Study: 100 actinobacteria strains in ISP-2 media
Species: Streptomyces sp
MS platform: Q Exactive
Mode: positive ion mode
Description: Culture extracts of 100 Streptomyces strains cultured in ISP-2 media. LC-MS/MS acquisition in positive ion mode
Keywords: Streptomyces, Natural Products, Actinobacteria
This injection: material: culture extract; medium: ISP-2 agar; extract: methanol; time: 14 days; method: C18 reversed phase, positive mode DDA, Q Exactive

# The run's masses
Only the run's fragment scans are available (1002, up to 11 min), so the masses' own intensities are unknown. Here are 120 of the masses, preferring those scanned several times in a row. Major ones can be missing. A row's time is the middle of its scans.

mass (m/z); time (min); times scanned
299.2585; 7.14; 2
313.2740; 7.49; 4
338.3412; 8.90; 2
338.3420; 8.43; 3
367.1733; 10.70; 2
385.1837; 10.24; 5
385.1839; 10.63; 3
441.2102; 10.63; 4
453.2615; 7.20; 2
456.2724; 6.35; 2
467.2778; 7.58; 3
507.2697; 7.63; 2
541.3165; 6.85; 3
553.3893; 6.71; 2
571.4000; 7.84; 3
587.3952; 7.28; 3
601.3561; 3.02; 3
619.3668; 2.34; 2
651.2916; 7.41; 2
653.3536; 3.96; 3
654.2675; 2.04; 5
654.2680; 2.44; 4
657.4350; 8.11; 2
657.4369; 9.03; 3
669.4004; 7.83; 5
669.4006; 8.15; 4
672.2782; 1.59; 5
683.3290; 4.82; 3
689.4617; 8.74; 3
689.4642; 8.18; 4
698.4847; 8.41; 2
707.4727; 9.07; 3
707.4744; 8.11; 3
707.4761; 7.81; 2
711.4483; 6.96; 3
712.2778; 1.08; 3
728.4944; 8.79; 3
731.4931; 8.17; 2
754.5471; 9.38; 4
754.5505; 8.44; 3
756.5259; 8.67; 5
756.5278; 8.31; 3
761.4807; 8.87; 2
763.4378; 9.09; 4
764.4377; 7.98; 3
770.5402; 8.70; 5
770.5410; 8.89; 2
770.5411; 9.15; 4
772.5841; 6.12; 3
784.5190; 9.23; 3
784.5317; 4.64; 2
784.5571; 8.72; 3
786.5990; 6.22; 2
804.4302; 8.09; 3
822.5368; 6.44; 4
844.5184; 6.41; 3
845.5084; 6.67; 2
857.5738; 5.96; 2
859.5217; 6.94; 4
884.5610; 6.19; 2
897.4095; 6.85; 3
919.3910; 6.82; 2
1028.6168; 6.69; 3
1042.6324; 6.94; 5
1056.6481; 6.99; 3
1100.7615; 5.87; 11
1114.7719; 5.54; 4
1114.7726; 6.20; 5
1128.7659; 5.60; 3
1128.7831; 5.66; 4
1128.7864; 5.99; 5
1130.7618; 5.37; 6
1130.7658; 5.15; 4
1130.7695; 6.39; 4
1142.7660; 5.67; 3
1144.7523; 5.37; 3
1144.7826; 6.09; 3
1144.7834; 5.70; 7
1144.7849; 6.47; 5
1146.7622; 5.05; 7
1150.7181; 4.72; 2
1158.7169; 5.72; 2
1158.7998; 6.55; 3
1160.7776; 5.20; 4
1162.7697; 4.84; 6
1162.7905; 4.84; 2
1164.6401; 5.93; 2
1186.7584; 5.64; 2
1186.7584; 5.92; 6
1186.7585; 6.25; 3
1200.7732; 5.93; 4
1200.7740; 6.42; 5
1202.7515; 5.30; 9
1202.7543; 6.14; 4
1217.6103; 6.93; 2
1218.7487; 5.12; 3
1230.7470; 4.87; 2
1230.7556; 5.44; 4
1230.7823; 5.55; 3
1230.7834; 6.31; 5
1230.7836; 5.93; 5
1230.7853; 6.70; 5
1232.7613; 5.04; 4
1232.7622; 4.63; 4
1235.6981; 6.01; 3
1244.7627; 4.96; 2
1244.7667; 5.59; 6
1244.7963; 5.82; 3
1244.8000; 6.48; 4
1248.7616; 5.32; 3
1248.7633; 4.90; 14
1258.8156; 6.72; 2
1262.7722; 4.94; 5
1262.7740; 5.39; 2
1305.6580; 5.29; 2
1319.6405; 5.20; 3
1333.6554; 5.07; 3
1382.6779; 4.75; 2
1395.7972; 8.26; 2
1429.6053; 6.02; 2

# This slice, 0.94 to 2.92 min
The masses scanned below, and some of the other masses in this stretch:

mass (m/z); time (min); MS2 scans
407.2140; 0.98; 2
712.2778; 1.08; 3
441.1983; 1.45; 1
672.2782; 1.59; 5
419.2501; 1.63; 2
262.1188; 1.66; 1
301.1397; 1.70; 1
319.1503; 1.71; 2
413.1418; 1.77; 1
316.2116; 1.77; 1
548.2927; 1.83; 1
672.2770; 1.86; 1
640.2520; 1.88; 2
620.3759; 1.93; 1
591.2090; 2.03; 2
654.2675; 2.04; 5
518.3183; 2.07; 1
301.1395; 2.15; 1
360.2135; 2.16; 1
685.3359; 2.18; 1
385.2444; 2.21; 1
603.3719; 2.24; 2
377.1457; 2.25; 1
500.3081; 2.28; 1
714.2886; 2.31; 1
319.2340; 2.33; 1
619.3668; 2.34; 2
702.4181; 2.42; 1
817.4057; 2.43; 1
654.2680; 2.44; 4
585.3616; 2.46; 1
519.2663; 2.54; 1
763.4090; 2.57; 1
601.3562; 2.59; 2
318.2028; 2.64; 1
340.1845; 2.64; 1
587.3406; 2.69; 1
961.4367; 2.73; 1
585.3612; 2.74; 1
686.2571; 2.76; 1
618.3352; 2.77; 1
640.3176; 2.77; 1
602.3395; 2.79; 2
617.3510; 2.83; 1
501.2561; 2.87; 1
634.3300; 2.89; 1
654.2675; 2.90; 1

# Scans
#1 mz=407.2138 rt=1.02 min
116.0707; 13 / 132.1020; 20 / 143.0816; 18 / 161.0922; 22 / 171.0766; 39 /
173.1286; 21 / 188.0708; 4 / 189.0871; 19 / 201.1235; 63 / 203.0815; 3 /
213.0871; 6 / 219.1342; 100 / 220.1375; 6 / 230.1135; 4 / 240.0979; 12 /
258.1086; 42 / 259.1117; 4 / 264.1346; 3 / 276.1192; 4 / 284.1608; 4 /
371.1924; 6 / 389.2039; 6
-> Ion C16H31N4O8+, likely [M+H]+ of C16H30N4O8; structure open. (p = 1.00). Likely class: Polypeptides.
Fragment ions:
- 116.0707: C5H10NO2+
- 132.1020: C6H14NO2+
- 143.0816: C6H11N2O2+
- 161.0922: C6H13N2O3+
- 171.0766: C7H11N2O3+
- 173.1286: C8H17N2O2+
- 188.0708: C11H10NO2+
- 189.0871: C7H13N2O4+
- 201.1235: C9H17N2O3+
- 213.0871: C9H13N2O4+
- 219.1342: C9H19N2O4+
- 258.1086: C10H16N3O5+
- 284.1608: C13H22N3O4+
- 371.1924: C16H27N4O6+ (2 H2O lost)
- 389.2039: C16H29N4O7+ (H2O lost)

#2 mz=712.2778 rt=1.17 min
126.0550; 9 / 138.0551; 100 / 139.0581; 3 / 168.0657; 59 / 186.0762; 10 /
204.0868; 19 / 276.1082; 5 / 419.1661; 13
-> Ion C28H46N3O18+, likely [M+H]+ of C28H45N3O18; structure open. (p = 0.74).
Fragment ions:
- 126.0550: C6H8NO2+
- 138.0551: C7H8NO2+
- 168.0657: C8H10NO3+
- 186.0762: C8H12NO4+
- 204.0868: C8H14NO5+
- 276.1082: C11H18NO7+
- 419.1661: C17H27N2O10+

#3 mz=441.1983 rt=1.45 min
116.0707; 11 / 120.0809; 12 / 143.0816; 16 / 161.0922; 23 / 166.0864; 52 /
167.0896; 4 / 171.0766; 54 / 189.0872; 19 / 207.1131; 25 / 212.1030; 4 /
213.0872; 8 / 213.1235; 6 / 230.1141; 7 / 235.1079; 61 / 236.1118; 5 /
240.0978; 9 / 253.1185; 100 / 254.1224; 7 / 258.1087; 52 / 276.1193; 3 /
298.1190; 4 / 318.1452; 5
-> Ion C19H29N4O8+, likely [M+H]+ of C19H28N4O8; structure open. (p = 1.00).
Fragment ions:
- 116.0707: C5H10NO2+
- 120.0809: C8H10N+
- 143.0816: C6H11N2O2+
- 161.0922: C6H13N2O3+
- 166.0864: C9H12NO2+
- 171.0766: C7H11N2O3+
- 189.0872: C7H13N2O4+
- 207.1131: C11H15N2O2+
- 213.0872: C9H13N2O4+
- 213.1235: C10H17N2O3+
- 230.1141: C9H16N3O4+
- 235.1079: C12H15N2O3+
- 240.0978: C10H14N3O4+
- 253.1185: C12H17N2O4+
- 258.1087: C10H16N3O5+
- 318.1452: C16H20N3O4+
Chance of each structure for C19H28N4O8 [M+H]+:
- CC(O)C(NC(=O)C(N)CO)C(=O)NC(CO)C(=O)NC(Cc1ccccc1)C(=O)O (in silico) (10%)
- something else (90%)

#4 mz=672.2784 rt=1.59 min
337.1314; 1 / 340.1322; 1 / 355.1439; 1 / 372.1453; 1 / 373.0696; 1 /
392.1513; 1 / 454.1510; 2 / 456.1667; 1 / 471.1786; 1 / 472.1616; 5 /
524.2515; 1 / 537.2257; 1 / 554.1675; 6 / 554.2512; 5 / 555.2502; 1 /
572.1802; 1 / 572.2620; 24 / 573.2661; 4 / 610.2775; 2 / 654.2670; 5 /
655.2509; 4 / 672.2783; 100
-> Neutral losses: NH3 to 655.2509, H2O to 654.2670. Candidate ion formulas, none certain: C33H42N3O12+, score 0.26.

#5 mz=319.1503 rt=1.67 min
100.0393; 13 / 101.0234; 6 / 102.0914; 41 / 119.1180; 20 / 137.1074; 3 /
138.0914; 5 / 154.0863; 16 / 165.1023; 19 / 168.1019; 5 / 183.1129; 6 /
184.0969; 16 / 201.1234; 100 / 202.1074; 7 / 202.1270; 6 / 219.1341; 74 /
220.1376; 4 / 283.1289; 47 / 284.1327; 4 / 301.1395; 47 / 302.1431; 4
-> Ion C13H23N2O7+, likely [M+H]+ of C13H22N2O7; structure open. (p = 0.99).
Fragment ions:
- 100.0393: C4H6NO2+
- 101.0234: C4H5O3+
- 102.0914: C5H12NO+
- 119.1180: C5H15N2O+
- 138.0914: C8H12NO+
- 154.0863: C8H12NO2+
- 165.1023: C9H13N2O+
- 168.1019: C9H14NO2+
- 183.1129: C9H15N2O2+
- 184.0969: C9H14NO3+
- 201.1234: C9H17N2O3+
- 202.1074: C9H16NO4+
- 219.1341: C9H19N2O4+
- 283.1289: C13H19N2O5+ (2 H2O lost)
- 301.1395: C13H21N2O6+ (H2O lost)
Chance of each structure for C13H22N2O7 [M+H]+:
- O=C(O)CCC(=O)NCCCCCN(O)C(=O)CCC(=O)O (in silico) (16%)
- something else (84%)

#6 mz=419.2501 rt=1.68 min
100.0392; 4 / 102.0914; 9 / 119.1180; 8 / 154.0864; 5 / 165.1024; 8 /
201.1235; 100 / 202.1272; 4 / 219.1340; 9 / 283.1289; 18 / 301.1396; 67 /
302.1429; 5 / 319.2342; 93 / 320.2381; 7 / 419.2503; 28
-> [M+H]+ of C18H34N4O7; best candidate, uncertain: bisucaberin B, NCCCCCN(O)C(=O)CCC(=O)NCCCCCN(O)C(=O)CCC(=O)O. (p = 0.60).
Fragment ions:
- 102.0914: C5H12NO+
- 119.1180: C5H15N2O+
- 154.0864: C8H12NO2+
- 165.1024: C9H13N2O+
- 201.1235: C9H17N2O3+
- 219.1340: C9H19N2O4+
- 301.1396: C13H21N2O6+
- 319.2342: C14H31N4O4+
- 419.2503: C18H35N4O7+ precursor
Chance of each structure for C18H34N4O7 [M+H]+:
- bisucaberin B, NCCCCCN(O)C(=O)CCC(=O)NCCCCCN(O)C(=O)CCC(=O)O (60%)
- something else (40%)

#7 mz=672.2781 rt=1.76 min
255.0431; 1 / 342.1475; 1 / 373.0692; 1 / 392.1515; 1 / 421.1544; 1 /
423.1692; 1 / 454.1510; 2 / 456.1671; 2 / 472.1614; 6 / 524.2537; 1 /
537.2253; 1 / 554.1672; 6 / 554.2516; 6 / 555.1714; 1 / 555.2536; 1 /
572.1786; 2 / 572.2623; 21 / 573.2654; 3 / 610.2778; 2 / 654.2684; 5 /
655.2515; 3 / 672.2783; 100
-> Neutral losses: NH3 to 655.2515, H2O to 654.2684. Candidate ion formulas, none certain: C33H42N3O12+, score 0.15.

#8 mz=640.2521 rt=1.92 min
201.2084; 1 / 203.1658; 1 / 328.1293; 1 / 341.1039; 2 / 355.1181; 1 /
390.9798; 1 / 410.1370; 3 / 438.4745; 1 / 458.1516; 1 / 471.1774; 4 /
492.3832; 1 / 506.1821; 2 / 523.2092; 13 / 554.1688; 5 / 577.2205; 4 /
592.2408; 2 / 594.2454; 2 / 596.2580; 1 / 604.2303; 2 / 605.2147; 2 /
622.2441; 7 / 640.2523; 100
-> Neutral losses: H2O to 622.2441, H2O + NH3 to 605.2147, 2 H2O to 604.2303, CH2O2 to 594.2454. Candidate ion formulas, none certain: C35H39NNaO9+, score 0.35.

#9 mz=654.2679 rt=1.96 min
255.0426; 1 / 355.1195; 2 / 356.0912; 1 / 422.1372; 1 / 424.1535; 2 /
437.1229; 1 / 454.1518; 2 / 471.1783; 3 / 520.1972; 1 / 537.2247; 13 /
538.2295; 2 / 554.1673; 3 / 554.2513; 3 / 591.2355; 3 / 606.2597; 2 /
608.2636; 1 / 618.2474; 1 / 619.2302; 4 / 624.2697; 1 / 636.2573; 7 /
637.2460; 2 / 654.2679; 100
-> Neutral losses: H2O to 636.2573, H2O + NH3 to 619.2302.

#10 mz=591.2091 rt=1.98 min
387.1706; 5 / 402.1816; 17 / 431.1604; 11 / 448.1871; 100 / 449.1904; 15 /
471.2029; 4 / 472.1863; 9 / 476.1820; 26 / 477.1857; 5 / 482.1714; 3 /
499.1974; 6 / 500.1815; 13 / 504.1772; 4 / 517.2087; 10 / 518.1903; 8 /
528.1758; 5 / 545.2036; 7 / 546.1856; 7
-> Candidate ion formulas, none certain: C30H31N4O9+, score 0.27.

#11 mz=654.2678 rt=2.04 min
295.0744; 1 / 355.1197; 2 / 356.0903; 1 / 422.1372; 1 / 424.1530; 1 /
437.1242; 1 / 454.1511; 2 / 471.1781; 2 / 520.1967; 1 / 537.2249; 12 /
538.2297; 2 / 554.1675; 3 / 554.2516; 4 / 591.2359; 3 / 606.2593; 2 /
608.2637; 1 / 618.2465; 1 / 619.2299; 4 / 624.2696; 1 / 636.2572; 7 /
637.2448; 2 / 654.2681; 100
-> Neutral losses: H2O to 636.2572, H2O + NH3 to 619.2299, 2 H2O to 618.2465, CH2O2 to 608.2637. Candidate ion formulas, none certain: C36H41NNaO9+, score 0.43.

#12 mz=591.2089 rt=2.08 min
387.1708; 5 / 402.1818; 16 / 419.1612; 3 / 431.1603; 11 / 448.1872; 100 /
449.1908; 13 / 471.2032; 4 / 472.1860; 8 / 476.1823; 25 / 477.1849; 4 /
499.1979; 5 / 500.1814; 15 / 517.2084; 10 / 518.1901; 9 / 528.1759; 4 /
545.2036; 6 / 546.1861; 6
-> Neutral losses: C2H2O3 to 517.2084. Candidate ion formulas, none certain: C30H31N4O9+, score 0.47.

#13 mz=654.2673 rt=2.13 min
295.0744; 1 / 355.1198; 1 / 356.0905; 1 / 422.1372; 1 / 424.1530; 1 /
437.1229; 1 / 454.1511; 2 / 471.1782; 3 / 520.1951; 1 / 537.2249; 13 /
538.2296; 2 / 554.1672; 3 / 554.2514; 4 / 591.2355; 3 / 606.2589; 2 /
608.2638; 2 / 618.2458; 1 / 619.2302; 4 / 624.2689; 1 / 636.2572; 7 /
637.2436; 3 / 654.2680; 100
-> Neutral losses: NH3 to 637.2436, H2O to 636.2572, H2O + NH3 to 619.2302, CH2O2 to 608.2638. Candidate ion formulas, none certain: C33H40N3O11+, score 0.27; C34H44N3O6S2+, score 0.15.

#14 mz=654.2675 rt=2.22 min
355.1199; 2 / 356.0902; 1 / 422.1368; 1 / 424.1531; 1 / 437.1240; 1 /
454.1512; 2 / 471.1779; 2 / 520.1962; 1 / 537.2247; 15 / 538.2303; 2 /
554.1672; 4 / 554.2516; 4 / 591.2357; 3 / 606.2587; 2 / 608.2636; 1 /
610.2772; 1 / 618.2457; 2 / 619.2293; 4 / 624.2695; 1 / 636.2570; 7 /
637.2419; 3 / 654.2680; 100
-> Neutral losses: NH3 to 637.2419, H2O to 636.2570, H2O + NH3 to 619.2293, 2 H2O to 618.2457. Candidate ion formulas, none certain: C33H40N3O11+, score 0.24.

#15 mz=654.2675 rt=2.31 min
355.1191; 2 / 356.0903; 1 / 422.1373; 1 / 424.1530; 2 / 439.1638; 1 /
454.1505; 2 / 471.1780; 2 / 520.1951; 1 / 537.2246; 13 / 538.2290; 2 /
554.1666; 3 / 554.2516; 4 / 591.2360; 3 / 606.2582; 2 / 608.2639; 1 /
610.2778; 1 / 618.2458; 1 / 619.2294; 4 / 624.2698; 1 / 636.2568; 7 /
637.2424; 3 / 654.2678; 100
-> Neutral losses: NH3 to 637.2424, H2O to 636.2568, H2O + NH3 to 619.2294, 2 H2O to 618.2458. Candidate ion formulas, none certain: C33H40N3O11+, score 0.23.

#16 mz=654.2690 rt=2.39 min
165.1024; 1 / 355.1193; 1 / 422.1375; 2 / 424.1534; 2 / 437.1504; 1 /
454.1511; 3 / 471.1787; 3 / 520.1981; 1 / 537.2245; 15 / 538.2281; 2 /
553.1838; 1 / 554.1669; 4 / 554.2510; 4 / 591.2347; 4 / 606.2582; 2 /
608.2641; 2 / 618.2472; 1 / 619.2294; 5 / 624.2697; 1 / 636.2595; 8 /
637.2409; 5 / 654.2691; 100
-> Neutral losses: NH3 to 637.2409, H2O to 636.2595, 2 H2O to 618.2472, CH2O2 to 608.2641. Candidate ion formulas, none certain: C24H45N3NaO16+, score 0.14; C30H44N3O11S+, score 0.12.

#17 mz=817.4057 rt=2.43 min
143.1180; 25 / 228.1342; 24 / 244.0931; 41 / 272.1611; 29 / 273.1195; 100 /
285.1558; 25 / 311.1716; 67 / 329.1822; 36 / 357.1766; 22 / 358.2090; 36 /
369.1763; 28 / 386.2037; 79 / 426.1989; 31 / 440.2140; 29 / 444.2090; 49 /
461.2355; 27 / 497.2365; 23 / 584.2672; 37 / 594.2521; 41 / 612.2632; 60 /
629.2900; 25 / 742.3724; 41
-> Best ion formula, uncertain: C36H58N8NaO12+. Another ion of the same compound would help confirm this. (p = 0.74).
Fragment ions:
- 143.1180: C7H15N2O+
- 228.1342: C10H18N3O3+
- 742.3724: C34H53N7NaO10+ (C2H5NO2 lost)

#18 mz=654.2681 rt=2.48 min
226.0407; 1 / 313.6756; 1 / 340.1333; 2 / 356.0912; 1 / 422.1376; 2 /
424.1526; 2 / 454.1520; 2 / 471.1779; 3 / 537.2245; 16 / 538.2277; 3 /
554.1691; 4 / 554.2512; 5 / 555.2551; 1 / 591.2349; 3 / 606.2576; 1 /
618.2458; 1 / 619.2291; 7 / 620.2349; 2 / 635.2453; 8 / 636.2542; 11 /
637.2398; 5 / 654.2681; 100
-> Neutral losses: NH3 to 637.2398. Candidate ion formulas, none certain: C33H40N3O11+, score 0.15.

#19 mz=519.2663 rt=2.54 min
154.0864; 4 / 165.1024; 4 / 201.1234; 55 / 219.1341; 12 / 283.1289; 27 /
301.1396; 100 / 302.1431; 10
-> Ion C22H39N4O10+, likely [M+H]+ of C22H38N4O10; structure open. (p = 0.97).
Fragment ions:
- 165.1024: C9H13N2O+
- 201.1234: C9H17N2O3+
- 219.1341: C9H19N2O4+
- 283.1289: C13H19N2O5+
- 301.1396: C13H21N2O6+
Chance of each structure for C22H38N4O10 [M+H]+:
- O=C(O)CCC(=O)NCCCCCN(O)C(=O)CCC(=O)NCCCCCN(O)C(=O)CCC(=O)O (in silico) (22%)
- something else (78%)

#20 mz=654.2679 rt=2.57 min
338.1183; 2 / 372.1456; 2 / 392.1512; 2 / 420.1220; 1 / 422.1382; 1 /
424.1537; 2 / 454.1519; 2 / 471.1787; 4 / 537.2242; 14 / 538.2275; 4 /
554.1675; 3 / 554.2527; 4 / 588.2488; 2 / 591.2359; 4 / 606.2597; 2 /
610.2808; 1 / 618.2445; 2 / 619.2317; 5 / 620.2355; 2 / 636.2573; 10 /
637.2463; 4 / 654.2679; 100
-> Neutral losses: H2O to 636.2573, H2O + NH3 to 619.2317, CO2 to 610.2808.

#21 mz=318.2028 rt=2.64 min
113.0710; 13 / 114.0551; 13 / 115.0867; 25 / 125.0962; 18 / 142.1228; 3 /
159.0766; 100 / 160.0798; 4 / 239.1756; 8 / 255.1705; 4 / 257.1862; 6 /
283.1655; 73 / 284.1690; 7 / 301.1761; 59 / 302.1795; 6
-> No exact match. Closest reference: 3-hydroxybutyroyl citrulline, CC(O)CC(=O)NC(CCCNC(N)=O)C(=O)O ([M+H]+ 262.1397), shifted by +56.0626 (+C4H8). Formula C14H27N3O5, [M+H]+. Treat the relationship as a lead only.
Fragment ions:
- 113.0710: C5H9N2O+
- 114.0551: C5H8NO2+
- 115.0867: C5H11N2O+
- 125.0962: C8H13O+
- 142.1228: C8H16NO+
- 159.0766: C6H11N2O3+
- 239.1756: C13H23N2O2+ (CH5NO3 lost)
- 255.1705: C13H23N2O3+ (CH5NO2 lost)
- 257.1862: C13H25N2O3+ (CH3NO2 lost)
- 283.1655: C14H23N2O4+ (H2O + NH3 lost)
- 301.1761: C14H25N2O5+ (NH3 lost)

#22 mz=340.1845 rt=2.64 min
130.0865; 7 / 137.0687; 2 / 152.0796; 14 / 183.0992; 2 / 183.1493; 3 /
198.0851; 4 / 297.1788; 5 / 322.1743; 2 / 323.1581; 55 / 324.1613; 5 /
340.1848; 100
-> Comes out with scan 21, and together they fit one molecule, C14H27N3O5, as [M+H]+ there and [M+Na]+ here. So this ion is probably C14H27N3NaO5+.
Fragment ions:
- 137.0687: C5H10N2NaO+
- 152.0796: C5H11N3NaO+
- 183.0992: C8H16NaO3+
- 198.0851: C6H13N3NaO3+
- 297.1788: C13H26N2NaO4+ (HNCO lost)
- 322.1743: C14H25N3NaO4+ (H2O lost)
- 323.1581: C14H24N2NaO5+ (NH3 lost)
- 340.1848: C14H27N3NaO5+ precursor

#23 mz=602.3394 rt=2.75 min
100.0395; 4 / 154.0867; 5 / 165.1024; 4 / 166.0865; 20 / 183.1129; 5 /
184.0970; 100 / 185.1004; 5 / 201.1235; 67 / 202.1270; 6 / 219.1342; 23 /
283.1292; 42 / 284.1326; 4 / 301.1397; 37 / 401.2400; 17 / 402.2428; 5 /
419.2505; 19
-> [M+H]+ of C27H47N5O10; a weak lead is O=C1CCC(=O)N(O)CCCCCNC(=O)CCC(=O)N(O)CCCCCOC(=O)CCC(=O)N(O)CCCCCN1 or something close to it. (p = 0.52).
Fragment ions:
- 100.0395: C4H6NO2+
- 154.0867: C8H12NO2+
- 166.0865: C9H12NO2+
- 183.1129: C9H15N2O2+
- 184.0970: C9H14NO3+
- 201.1235: C9H17N2O3+
- 219.1342: C9H19N2O4+
- 283.1292: C13H19N2O5+
- 301.1397: C13H21N2O6+
- 419.2505: C18H35N4O7+
Chance of each structure for C27H47N5O10 [M+H]+:
- O=C1CCC(=O)N(O)CCCCCNC(=O)CCC(=O)N(O)CCCCCOC(=O)CCC(=O)N(O)CCCCCN1 (28%)
- something else (72%)

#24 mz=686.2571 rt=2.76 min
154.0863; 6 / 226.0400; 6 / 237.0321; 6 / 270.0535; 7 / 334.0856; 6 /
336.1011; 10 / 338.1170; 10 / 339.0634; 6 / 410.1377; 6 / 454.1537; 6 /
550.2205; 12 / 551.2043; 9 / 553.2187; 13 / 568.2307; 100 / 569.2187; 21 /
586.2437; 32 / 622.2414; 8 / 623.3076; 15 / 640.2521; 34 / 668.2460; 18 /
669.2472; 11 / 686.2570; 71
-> Neutral losses: H2O to 668.2460, CH2O2 to 640.2521. Candidate ion formulas, none certain: C36H41NNaO11+, score 0.53; C33H40N3O13+, score 0.13. The first would be C36H41NO11 as [M+Na]+. If C36H41NNaO11+: assigned product ions: 668.2460 C36H39NNaO10+, 640.2521 C35H39NNaO9+, 622.2414 C35H37NNaO8+, 569.2187 C34H33O8+, 553.2187 C32H34NaO7+, 339.0634 C20H12NaO4+, 270.0535 C16H9NNaO2+, 154.0863 C8H12NO2+.

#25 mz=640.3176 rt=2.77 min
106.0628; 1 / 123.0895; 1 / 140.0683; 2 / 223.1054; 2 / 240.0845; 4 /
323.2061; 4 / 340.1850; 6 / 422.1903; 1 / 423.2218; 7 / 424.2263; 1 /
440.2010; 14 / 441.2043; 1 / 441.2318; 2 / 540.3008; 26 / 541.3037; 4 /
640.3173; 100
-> Ion C27H47N5NaO11+, likely [M+Na]+ of C27H47N5O11; structure open. (p = 0.87).
Fragment ions:
- 106.0628: C5H9NNa+
- 140.0683: C5H11NNaO2+
- 223.1054: C9H16N2NaO3+
- 340.1850: C14H27N3NaO5+
- 640.3173: C27H47N5NaO11+ precursor

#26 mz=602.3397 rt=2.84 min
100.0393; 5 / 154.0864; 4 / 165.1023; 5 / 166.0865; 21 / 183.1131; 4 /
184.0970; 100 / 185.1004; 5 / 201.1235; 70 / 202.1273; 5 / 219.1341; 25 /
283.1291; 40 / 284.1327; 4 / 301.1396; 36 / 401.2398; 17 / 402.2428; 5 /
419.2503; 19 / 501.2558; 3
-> [M+H]+ of C27H47N5O10; a weak lead is O=C1CCC(=O)N(O)CCCCCNC(=O)CCC(=O)N(O)CCCCCOC(=O)CCC(=O)N(O)CCCCCN1 or something close to it. (p = 0.52).
Fragment ions:
- 100.0393: C4H6NO2+
- 165.1023: C9H13N2O+
- 166.0865: C9H12NO2+
- 183.1131: C9H15N2O2+
- 184.0970: C9H14NO3+
- 201.1235: C9H17N2O3+
- 219.1341: C9H19N2O4+
- 283.1291: C13H19N2O5+
- 301.1396: C13H21N2O6+
- 419.2503: C18H35N4O7+
Chance of each structure for C27H47N5O10 [M+H]+:
- O=C1CCC(=O)N(O)CCCCCNC(=O)CCC(=O)N(O)CCCCCOC(=O)CCC(=O)N(O)CCCCCN1 (28%)
- something else (72%)

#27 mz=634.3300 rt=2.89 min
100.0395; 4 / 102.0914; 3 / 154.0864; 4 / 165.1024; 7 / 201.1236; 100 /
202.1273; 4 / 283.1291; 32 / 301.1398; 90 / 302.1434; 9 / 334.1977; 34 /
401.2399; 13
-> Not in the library, but it fragments like MFO-1 (CC(=O)N(O)CCCCCN=C(O)CCC(=O)N(O)CCCCCN=C(O)CCC(=O)N(O)CCCCC(=O)O) offset by +58.0055 = +C2H2O2. That gives C27H47N5O12 ([M+H]+). The formula is firmer than the structure.
Fragment ions:
- 100.0395: C4H6NO2+
- 102.0914: C5H12NO+
- 154.0864: C8H12NO2+
- 165.1024: C9H13N2O+
- 201.1236: C9H17N2O3+
- 283.1291: C13H19N2O5+
- 301.1398: C13H21N2O6+
- 334.1977: C14H28N3O6+

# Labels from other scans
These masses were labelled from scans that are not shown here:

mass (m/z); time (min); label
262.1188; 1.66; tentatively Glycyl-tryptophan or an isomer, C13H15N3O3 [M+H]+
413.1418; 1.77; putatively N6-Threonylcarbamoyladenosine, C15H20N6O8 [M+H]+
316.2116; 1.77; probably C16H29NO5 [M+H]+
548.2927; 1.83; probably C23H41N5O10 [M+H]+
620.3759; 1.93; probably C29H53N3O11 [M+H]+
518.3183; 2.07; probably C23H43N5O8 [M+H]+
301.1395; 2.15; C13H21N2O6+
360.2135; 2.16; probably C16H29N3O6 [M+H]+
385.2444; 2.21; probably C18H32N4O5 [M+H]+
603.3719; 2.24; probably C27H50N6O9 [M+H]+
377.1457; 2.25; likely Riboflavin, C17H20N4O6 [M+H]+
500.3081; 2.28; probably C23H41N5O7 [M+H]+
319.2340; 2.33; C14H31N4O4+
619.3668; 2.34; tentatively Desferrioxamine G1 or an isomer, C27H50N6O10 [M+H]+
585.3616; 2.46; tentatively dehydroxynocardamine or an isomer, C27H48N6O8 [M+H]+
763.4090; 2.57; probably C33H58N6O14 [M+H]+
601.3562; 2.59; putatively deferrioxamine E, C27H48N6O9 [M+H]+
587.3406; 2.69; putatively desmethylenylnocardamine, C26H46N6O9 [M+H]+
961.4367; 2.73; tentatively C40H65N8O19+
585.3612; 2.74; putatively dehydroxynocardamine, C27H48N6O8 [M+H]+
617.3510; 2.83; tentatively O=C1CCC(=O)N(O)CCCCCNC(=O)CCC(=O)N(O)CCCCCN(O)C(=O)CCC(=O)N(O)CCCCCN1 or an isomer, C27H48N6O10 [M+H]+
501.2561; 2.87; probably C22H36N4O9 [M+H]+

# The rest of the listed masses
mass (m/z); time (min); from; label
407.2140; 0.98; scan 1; probably C16H30N4O8 [M+H]+
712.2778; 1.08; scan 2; probably C28H45N3O18 [M+H]+
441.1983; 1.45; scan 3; probably C19H28N4O8 [M+H]+
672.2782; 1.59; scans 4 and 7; unassigned
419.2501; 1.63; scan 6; tentatively bisucaberin B, C18H34N4O7 [M+H]+
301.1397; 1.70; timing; probably [M+H-H2O]+ of the molecule that gives 319.1503 (C13H22N2O7)
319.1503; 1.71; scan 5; probably C13H22N2O7 [M+H]+
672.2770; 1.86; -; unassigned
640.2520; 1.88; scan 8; unassigned
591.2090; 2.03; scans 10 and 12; unassigned
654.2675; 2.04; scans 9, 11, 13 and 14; unassigned
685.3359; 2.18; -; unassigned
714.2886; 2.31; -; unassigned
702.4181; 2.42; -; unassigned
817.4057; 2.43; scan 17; tentatively C36H58N8NaO12+
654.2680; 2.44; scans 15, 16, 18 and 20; unassigned
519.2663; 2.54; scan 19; probably C22H38N4O10 [M+H]+
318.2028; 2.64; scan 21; probably C14H27N3O5 [M+H]+
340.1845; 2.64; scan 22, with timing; probably [M+Na]+ of the molecule that gives 318.2028 (C14H27N3O5)
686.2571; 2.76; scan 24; unassigned
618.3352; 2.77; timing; probably [M+H]+ of the molecule that gives 640.3176 (C27H47N5O11)
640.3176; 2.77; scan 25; probably C27H47N5O11 [M+Na]+
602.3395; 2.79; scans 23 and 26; tentatively O=C1CCC(=O)N(O)CCCCCNC(=O)CCC(=O)N(O)CCCCCOC(=O)CCC(=O)N(O)CCCCCN1 or an isomer, C27H47N5O10 [M+H]+
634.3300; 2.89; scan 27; probably C27H47N5O12 [M+H]+
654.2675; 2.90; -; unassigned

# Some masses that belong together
- At 1.71 min, 2 masses probably come from one molecule, C13H22N2O7: 319.1503 [M+H]+ and 301.1397 [M+H-H2O]+.
- At 2.64 min, 2 masses probably come from one molecule, C14H27N3O5: 318.2028 [M+H]+ and 340.1845 [M+Na]+.
- At 2.77 min, 2 masses probably come from one molecule, C27H47N5O11: 640.3176 [M+Na]+ and 618.3352 [M+H]+.